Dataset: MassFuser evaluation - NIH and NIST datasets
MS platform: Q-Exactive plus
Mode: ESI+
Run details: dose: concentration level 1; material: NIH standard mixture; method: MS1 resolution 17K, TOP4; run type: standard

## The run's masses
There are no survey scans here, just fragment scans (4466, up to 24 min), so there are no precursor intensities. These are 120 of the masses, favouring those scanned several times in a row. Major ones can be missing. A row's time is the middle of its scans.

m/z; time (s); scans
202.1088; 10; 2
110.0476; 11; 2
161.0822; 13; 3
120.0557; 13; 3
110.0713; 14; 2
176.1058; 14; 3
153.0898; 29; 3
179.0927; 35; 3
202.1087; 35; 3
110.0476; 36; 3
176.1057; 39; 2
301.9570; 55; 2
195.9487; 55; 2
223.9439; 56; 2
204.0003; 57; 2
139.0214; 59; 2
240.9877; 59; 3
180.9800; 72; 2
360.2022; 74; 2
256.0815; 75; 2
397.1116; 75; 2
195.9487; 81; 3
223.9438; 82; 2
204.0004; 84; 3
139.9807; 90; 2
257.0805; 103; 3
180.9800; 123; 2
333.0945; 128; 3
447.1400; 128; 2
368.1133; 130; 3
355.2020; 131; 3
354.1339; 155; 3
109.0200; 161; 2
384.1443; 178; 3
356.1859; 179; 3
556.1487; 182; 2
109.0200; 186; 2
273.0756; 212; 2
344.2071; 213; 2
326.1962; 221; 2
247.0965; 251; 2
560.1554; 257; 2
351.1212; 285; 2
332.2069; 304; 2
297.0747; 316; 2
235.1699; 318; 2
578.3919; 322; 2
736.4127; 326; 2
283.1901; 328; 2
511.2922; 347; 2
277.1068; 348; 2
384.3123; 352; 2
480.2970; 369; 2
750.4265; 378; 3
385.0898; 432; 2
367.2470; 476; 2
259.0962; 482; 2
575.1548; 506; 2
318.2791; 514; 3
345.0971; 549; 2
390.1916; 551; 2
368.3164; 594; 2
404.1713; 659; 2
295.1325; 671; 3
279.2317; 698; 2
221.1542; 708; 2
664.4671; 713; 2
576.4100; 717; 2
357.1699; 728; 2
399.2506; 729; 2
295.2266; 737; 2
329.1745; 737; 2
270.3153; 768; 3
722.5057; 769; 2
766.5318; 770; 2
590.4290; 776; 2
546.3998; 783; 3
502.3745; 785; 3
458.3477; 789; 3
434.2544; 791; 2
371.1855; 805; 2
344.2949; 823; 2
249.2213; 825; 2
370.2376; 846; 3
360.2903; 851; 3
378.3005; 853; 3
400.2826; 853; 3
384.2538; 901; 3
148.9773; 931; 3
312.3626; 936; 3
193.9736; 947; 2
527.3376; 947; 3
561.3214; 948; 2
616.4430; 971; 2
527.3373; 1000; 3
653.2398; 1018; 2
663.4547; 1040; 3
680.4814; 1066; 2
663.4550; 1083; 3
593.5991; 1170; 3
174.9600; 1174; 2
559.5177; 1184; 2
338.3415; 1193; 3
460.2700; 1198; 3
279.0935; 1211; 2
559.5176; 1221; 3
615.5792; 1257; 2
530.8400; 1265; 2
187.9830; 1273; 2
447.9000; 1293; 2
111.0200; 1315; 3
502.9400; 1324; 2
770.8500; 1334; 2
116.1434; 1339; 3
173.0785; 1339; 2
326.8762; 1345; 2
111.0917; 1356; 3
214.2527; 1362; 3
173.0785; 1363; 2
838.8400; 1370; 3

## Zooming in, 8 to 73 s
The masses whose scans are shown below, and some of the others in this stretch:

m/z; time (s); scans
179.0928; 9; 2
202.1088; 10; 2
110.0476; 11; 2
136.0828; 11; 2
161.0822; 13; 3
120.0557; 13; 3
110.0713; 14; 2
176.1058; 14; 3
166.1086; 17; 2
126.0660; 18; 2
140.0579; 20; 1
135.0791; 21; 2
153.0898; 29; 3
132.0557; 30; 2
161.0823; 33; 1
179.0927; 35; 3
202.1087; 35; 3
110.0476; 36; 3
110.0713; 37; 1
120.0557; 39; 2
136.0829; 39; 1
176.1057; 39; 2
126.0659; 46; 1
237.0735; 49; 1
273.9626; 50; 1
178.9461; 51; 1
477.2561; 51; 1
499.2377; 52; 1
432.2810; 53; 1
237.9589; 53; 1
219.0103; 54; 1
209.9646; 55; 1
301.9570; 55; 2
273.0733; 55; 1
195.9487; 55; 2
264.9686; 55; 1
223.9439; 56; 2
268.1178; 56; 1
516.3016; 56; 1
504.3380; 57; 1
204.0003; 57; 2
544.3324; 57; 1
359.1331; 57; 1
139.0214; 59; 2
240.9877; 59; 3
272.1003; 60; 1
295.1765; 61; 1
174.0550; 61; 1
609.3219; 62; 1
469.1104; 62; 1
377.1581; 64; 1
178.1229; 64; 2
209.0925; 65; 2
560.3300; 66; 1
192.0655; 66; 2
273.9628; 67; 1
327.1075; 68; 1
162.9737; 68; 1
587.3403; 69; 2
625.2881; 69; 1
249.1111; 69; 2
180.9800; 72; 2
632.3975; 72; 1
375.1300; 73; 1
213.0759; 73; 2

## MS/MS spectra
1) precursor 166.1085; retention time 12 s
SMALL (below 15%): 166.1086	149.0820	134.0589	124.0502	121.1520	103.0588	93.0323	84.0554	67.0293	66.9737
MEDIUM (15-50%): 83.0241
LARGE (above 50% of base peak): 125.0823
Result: Ion formula probably C7H12N5+. This scan alone may not settle the call.
Annotated peaks: m/z 67.0293 C3H3N2+ loss of C4H9N3; m/z 125.0823 C5H9N4+ loss of C2H3N; m/z 149.0820 C7H9N4+ loss of NH3; m/z 166.1086 C7H12N5+ precursor

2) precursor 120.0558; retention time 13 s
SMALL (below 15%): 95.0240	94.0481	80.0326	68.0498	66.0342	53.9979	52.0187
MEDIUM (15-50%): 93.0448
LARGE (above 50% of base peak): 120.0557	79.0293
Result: Composition C6H6N3+; not identified further.
Annotated peaks: m/z 66.0342 C4H4N+ loss of C2H2N2; m/z 79.0293 C4H3N2+ loss of C2H3N; m/z 93.0448 C5H5N2+ loss of HCN; m/z 120.0557 C6H6N3+ precursor

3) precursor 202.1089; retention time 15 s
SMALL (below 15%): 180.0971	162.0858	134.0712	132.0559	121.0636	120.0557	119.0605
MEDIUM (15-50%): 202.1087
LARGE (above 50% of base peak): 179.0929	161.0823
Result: Composition C10H12N5+; not identified further.
Annotated peaks: m/z 120.0557 C6H6N3+ loss of C4H6N2; m/z 161.0823 C8H9N4+ loss of C2H3N; m/z 202.1087 C10H12N5+ precursor

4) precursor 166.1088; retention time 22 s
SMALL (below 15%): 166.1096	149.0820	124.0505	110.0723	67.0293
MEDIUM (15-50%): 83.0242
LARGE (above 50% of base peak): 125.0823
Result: Composition C7H12N5+; not identified further.
Annotated peaks: m/z 125.0823 C5H9N4+ loss of C2H3N; m/z 149.0820 C7H9N4+ loss of NH3; m/z 166.1096 C7H12N5+ precursor

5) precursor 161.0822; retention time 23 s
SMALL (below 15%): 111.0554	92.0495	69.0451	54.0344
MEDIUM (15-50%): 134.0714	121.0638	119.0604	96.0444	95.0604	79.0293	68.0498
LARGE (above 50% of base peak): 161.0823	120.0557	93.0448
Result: Composition C8H9N4+; not identified further.
Annotated peaks: m/z 54.0344 C3H4N+; m/z 68.0498 C4H6N+ loss of C4H3N3; m/z 69.0451 C3H5N2+ loss of C5H4N2; m/z 79.0293 C4H3N2+ loss of C4H6N2; m/z 92.0495 C6H6N+ loss of C2H3N3; m/z 93.0448 C5H5N2+ loss of C3H4N2; m/z 95.0604 C5H7N2+ loss of C3H2N2; m/z 119.0604 C7H7N2+ loss of CH2N2; m/z 120.0557 C6H6N3+ loss of C2H3N; m/z 121.0638 C6H7N3+•; m/z 134.0714 C7H8N3+ loss of HCN; m/z 161.0823 C8H9N4+ precursor

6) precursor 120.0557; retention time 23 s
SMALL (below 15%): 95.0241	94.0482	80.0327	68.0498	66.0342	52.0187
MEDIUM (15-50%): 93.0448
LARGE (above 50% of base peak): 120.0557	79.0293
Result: Composition C6H6N3+; not identified further.
Annotated peaks: m/z 52.0187 C3H2N+ loss of C3H4N2; m/z 79.0293 C4H3N2+ loss of C2H3N; m/z 93.0448 C5H5N2+ loss of HCN; m/z 120.0557 C6H6N3+ precursor

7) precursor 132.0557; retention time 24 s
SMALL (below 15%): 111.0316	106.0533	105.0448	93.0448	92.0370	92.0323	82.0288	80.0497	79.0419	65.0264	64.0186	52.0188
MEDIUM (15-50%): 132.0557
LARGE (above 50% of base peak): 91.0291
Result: Composition C7H6N3+; not identified further.
Annotated peaks: m/z 91.0291 C5H3N2+ loss of C2H3N; m/z 105.0448 C6H5N2+ loss of HCN; m/z 132.0557 C7H6N3+ precursor

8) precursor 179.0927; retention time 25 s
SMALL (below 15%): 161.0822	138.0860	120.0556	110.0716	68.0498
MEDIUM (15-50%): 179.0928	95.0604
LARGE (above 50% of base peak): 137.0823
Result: Composition C8H11N4O+; not identified further.
Annotated peaks: m/z 68.0498 C4H6N+; m/z 95.0604 C5H7N2+ loss of C3H4N2O; m/z 120.0556 C6H6N3+ loss of C2H5NO; m/z 137.0823 C6H9N4+ loss of C2H2O; m/z 161.0822 C8H9N4+ loss of H2O; m/z 179.0928 C8H11N4O+ precursor

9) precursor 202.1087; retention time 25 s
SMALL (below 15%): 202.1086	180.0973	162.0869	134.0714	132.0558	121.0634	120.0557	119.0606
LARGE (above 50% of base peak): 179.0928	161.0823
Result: Composition C10H12N5+; not identified further.
Annotated peaks: m/z 120.0557 C6H6N3+ loss of C4H6N2; m/z 161.0823 C8H9N4+ loss of C2H3N; m/z 202.1086 C10H12N5+ precursor

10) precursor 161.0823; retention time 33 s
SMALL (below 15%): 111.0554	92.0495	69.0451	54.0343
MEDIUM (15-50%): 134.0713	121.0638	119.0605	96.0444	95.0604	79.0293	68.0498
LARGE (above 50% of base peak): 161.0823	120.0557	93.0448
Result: Composition C8H9N4+; not identified further.
Annotated peaks: m/z 54.0343 C3H4N+; m/z 68.0498 C4H6N+ loss of C4H3N3; m/z 69.0451 C3H5N2+ loss of C5H4N2; m/z 79.0293 C4H3N2+ loss of C4H6N2; m/z 92.0495 C6H6N+ loss of C2H3N3; m/z 93.0448 C5H5N2+ loss of C3H4N2; m/z 95.0604 C5H7N2+ loss of C3H2N2; m/z 119.0605 C7H7N2+ loss of CH2N2; m/z 120.0557 C6H6N3+ loss of C2H3N; m/z 121.0638 C6H7N3+•; m/z 134.0713 C7H8N3+ loss of HCN; m/z 161.0823 C8H9N4+ precursor

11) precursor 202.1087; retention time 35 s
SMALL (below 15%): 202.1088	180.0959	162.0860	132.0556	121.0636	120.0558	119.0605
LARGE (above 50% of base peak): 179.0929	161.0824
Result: Composition C10H12N5+; not identified further.
Annotated peaks: m/z 120.0558 C6H6N3+ loss of C4H6N2; m/z 161.0824 C8H9N4+ loss of C2H3N; m/z 202.1088 C10H12N5+ precursor

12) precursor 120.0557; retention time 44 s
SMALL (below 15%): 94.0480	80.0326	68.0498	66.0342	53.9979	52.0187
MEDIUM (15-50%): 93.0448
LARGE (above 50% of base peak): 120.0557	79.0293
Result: Composition C6H6N3+; not identified further.
Annotated peaks: m/z 79.0293 C4H3N2+ loss of C2H3N; m/z 93.0448 C5H5N2+ loss of HCN; m/z 120.0557 C6H6N3+ precursor

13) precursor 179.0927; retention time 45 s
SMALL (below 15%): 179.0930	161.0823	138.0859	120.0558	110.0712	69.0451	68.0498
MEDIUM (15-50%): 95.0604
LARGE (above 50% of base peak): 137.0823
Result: Composition C8H11N4O+; not identified further.
Annotated peaks: m/z 68.0498 C4H6N+; m/z 95.0604 C5H7N2+ loss of C3H4N2O; m/z 120.0558 C6H6N3+ loss of C2H5NO; m/z 137.0823 C6H9N4+ loss of C2H2O; m/z 161.0823 C8H9N4+ loss of H2O; m/z 179.0930 C8H11N4O+ precursor

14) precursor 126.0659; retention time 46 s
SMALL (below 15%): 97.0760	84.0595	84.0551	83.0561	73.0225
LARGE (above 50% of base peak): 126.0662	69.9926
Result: Ion formula probably C5H8N3O+. This spectrum alone may not be enough to confirm it.

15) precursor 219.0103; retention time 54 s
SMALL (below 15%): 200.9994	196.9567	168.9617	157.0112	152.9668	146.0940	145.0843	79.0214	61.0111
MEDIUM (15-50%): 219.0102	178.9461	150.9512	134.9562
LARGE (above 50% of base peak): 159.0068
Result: Losses from the precursor: H2O to 200.9994. Tentative formulas, best first: C5H8N4O2PS+, score 0.12.

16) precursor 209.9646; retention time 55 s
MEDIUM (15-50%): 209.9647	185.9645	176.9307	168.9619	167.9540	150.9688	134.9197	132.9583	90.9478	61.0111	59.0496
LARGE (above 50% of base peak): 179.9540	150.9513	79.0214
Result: Reads as inorganic or metal-containing ion.

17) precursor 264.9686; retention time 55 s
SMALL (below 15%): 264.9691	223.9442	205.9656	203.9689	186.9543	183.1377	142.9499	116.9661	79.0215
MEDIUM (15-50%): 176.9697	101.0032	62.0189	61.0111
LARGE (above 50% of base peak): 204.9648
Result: Reads as inorganic or metal-containing ion.

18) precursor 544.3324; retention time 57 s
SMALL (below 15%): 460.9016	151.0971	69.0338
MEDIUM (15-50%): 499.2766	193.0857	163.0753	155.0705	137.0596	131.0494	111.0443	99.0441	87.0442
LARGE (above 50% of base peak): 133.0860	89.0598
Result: Ion formula probably C24H50NO12+.
Annotated peaks: m/z 69.0338 C4H5O+; m/z 87.0442 C4H7O2+; m/z 89.0598 C4H9O2+; m/z 99.0441 C5H7O2+; m/z 111.0443 C6H7O2+; m/z 131.0494 C9H7O+; m/z 133.0860 C6H13O3+; m/z 137.0596 C8H9O2+; m/z 151.0971 C6H15O4+; m/z 155.0705 C8H11O3+; m/z 163.0753 C10H11O2+; m/z 193.0857 C11H13O3+; m/z 499.2766 C22H43O12+ loss of C2H7N

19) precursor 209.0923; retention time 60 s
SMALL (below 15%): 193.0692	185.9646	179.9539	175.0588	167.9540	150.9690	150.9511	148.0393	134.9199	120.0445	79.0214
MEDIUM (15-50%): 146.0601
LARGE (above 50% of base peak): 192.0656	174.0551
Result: Composition C10H13N2O3+; not identified further.
Annotated peaks: m/z 120.0445 C7H6NO+ loss of C3H7NO2; m/z 146.0601 C9H8NO+ loss of CH5NO2; m/z 148.0393 C8H6NO2+ loss of C2H7NO; m/z 174.0551 C10H8NO2+ loss of H2O + NH3; m/z 192.0656 C10H10NO3+ loss of NH3

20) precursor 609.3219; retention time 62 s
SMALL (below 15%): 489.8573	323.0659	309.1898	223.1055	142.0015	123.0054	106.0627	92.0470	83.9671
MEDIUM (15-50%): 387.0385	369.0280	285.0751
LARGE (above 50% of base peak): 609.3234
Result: [M+Na]+ of C26H46N6O9; best candidate, uncertain: desmethylenylnocardamine, O=C1CCC(=O)N(O)CCCCCNC(=O)CCC(=O)N(O)CCCCNC(=O)CCC(=O)N(O)CCCCCN1.
Annotated peaks: m/z 92.0470 C4H7NNa+; m/z 106.0627 C5H9NNa+; m/z 123.0054 C4H4NaO3+; m/z 223.1055 C9H16N2NaO3+; m/z 609.3234 C26H46N6NaO9+ precursor
Possible structures for C26H46N6O9 [M+Na]+ (probability): 0.56 desmethylenylnocardamine, O=C1CCC(=O)N(O)CCCCCNC(=O)CCC(=O)N(O)CCCCNC(=O)CCC(=O)N(O)CCCCCN1; 0.44 something else

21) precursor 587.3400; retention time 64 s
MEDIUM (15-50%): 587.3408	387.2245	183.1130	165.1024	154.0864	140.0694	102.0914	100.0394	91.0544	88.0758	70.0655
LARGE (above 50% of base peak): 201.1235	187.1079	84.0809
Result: C26H46N6O9, seen as [M+H]+. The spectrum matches desmethylenylnocardamine, O=C1CCC(=O)N(O)CCCCCNC(=O)CCC(=O)N(O)CCCCNC(=O)CCC(=O)N(O)CCCCCN1 (MSI level 2). Class: Phenylpropanoids and polyketides / Macrolactams.
Annotated peaks: m/z 70.0655 C4H8N+; m/z 84.0809 C5H10N+; m/z 88.0758 C4H10NO+; m/z 100.0394 C4H6NO2+; m/z 102.0914 C5H12NO+; m/z 140.0694 C5H8N4O+•; m/z 154.0864 C8H12NO2+; m/z 165.1024 C9H13N2O+; m/z 183.1130 C9H15N2O2+; m/z 187.1079 C8H15N2O3+; m/z 201.1235 C9H17N2O3+; m/z 387.2245 C17H31N4O6+; m/z 587.3408 C26H47N6O9+ precursor

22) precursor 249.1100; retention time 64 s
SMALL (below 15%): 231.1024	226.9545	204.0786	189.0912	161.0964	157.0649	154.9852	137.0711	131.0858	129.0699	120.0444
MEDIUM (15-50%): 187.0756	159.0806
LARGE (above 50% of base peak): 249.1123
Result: Composition C14H17O4+; not identified further.
Annotated peaks: m/z 129.0699 C10H9+; m/z 131.0858 C10H11+; m/z 157.0649 C11H9O+ loss of C3H8O3; m/z 159.0806 C11H11O+ loss of C3H6O3; m/z 161.0964 C11H13O+ loss of C3H4O3; m/z 187.0756 C12H11O2+ loss of C2H6O2; m/z 189.0912 C12H13O2+ loss of C2H4O2; m/z 204.0786 C12H12O3+•; m/z 231.1024 C14H15O3+ loss of H2O; m/z 249.1123 C14H17O4+ precursor

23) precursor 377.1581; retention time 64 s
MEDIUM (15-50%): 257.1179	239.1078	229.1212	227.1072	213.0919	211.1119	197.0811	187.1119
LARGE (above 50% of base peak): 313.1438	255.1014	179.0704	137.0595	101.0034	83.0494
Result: Likely formula C20H24O7 ([M+H]+, ion C20H25O7+).
Annotated peaks: m/z 83.0494 C5H7O+; m/z 137.0595 C8H9O2+; m/z 179.0704 C10H11O3+; m/z 187.1119 C13H15O+; m/z 197.0811 C10H13O4+; m/z 211.1119 C15H15O+; m/z 213.0919 C14H13O2+; m/z 227.1072 C15H15O2+; m/z 239.1078 C16H15O2+; m/z 255.1014 C16H15O3+; m/z 257.1179 C16H17O3+; m/z 313.1438 C19H21O4+ loss of CH2O2 + H2O

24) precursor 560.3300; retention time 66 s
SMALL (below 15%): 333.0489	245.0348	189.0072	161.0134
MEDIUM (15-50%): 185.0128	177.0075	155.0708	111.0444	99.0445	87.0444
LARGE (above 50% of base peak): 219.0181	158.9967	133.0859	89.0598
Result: Likely formula C24H46O13 ([M+NH4]+, ion C24H50NO13+). This scan alone may not settle the call.
Annotated peaks: m/z 87.0444 C4H7O2+; m/z 89.0598 C4H9O2+; m/z 99.0445 C5H7O2+; m/z 111.0444 C6H7O2+; m/z 133.0859 C6H13O3+; m/z 155.0708 C8H11O3+

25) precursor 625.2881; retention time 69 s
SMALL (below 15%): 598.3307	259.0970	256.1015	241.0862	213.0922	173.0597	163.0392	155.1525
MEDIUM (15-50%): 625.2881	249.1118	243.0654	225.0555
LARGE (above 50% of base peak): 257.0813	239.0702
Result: Tentative formulas, best first: C31H45O13+, score 0.19.

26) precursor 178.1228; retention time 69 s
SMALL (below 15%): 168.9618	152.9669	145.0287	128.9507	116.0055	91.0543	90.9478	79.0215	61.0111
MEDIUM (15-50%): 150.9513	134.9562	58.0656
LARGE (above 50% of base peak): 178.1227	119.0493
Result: Likely formula C11H15NO ([M+H]+, ion C11H16NO+).
Annotated peaks: m/z 58.0656 C3H8N+; m/z 91.0543 C7H7+ loss of C4H9NO; m/z 119.0493 C8H7O+ loss of C3H9N; m/z 178.1227 C11H16NO+ precursor

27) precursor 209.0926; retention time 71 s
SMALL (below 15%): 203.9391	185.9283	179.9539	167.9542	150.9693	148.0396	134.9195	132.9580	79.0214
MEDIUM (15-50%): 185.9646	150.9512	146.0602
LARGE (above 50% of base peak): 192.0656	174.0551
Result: Ion formula probably C10H13N2O3+. This ion alone may not settle the call.
Annotated peaks: m/z 146.0602 C9H8NO+ loss of CH5NO2; m/z 148.0396 C8H6NO2+ loss of C2H7NO; m/z 174.0551 C10H8NO2+ loss of H2O + NH3; m/z 192.0656 C10H10NO3+ loss of NH3

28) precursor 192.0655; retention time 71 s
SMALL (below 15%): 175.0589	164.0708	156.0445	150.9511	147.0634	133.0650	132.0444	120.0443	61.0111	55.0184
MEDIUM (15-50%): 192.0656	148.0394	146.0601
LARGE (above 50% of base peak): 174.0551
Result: Composition C10H10NO3+; not identified further.
Annotated peaks: m/z 120.0443 C7H6NO+ loss of C3H4O2; m/z 146.0601 C9H8NO+ loss of CH2O2; m/z 148.0394 C8H6NO2+ loss of C2H4O; m/z 174.0551 C10H8NO2+ loss of H2O; m/z 192.0656 C10H10NO3+ precursor

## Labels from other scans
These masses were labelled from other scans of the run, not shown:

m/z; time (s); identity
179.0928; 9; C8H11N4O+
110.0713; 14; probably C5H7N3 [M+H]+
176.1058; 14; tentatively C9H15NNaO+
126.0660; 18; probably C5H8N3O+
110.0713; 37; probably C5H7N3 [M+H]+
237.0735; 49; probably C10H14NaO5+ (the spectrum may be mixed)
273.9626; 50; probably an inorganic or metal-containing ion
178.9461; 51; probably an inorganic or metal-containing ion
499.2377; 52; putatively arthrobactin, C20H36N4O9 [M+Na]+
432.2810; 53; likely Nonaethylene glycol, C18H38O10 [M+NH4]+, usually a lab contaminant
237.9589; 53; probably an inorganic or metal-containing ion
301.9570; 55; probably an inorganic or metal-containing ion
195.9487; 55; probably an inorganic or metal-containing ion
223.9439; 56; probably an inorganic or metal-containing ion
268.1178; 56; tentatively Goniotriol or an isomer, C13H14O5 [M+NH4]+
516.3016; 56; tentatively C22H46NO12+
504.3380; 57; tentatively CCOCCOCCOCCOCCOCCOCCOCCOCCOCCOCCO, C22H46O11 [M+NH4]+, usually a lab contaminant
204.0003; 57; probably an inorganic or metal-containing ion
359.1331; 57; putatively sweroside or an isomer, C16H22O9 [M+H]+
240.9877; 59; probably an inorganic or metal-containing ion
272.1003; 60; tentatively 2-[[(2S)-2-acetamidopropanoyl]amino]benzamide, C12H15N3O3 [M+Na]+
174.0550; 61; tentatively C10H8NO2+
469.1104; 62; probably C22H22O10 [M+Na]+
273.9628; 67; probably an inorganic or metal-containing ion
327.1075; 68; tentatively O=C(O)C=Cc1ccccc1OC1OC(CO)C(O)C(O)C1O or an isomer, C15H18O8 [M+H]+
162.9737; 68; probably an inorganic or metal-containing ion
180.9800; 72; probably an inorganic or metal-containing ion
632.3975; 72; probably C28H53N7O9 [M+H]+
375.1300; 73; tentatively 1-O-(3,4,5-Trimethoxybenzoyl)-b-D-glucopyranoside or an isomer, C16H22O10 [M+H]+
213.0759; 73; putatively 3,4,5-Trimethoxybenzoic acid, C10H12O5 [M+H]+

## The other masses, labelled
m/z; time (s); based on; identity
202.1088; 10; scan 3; C10H12N5+
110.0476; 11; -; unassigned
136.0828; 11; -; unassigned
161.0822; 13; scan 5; C8H9N4+
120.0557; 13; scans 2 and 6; C6H6N3+
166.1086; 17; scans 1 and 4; tentatively C7H12N5+
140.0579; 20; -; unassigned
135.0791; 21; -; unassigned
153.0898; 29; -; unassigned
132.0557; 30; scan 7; C7H6N3+
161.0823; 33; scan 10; C8H9N4+
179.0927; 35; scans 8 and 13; C8H11N4O+
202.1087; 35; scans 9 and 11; C10H12N5+
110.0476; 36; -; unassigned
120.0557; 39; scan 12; C6H6N3+
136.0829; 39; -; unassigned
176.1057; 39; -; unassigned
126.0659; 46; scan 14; tentatively C5H8N3O+
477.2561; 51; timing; probably [M+H]+ of the molecule that gives 499.2377 (putatively arthrobactin)
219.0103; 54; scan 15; unassigned
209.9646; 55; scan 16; probably an inorganic or metal-containing ion
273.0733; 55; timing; probably [M+Na]+ of the molecule that gives 268.1178 (tentatively Goniotriol or an isomer)
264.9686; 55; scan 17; probably an inorganic or metal-containing ion
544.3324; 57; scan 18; tentatively C24H50NO12+
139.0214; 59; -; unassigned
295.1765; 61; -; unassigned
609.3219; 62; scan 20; tentatively desmethylenylnocardamine, C26H46N6O9 [M+Na]+
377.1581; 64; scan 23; probably C20H24O7 [M+H]+
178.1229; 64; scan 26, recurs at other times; probably C11H15NO [M+H]+ (perhaps background, or a peak's tail)
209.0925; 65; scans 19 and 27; C10H13N2O3+
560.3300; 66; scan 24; probably C24H46O13 [M+NH4]+
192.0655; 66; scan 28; C10H10NO3+
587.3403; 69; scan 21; putatively desmethylenylnocardamine, C26H46N6O9 [M+H]+
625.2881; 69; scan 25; unassigned
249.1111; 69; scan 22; C14H17O4+

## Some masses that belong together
- At 52 s, 2 masses probably come from one molecule, putatively arthrobactin (C20H36N4O9): 499.2377 [M+Na]+ and 477.2561 [M+H]+.
- At 56 s, 2 masses probably come from one molecule, tentatively Goniotriol or an isomer (C13H14O5): 268.1178 [M+NH4]+ and 273.0733 [M+Na]+.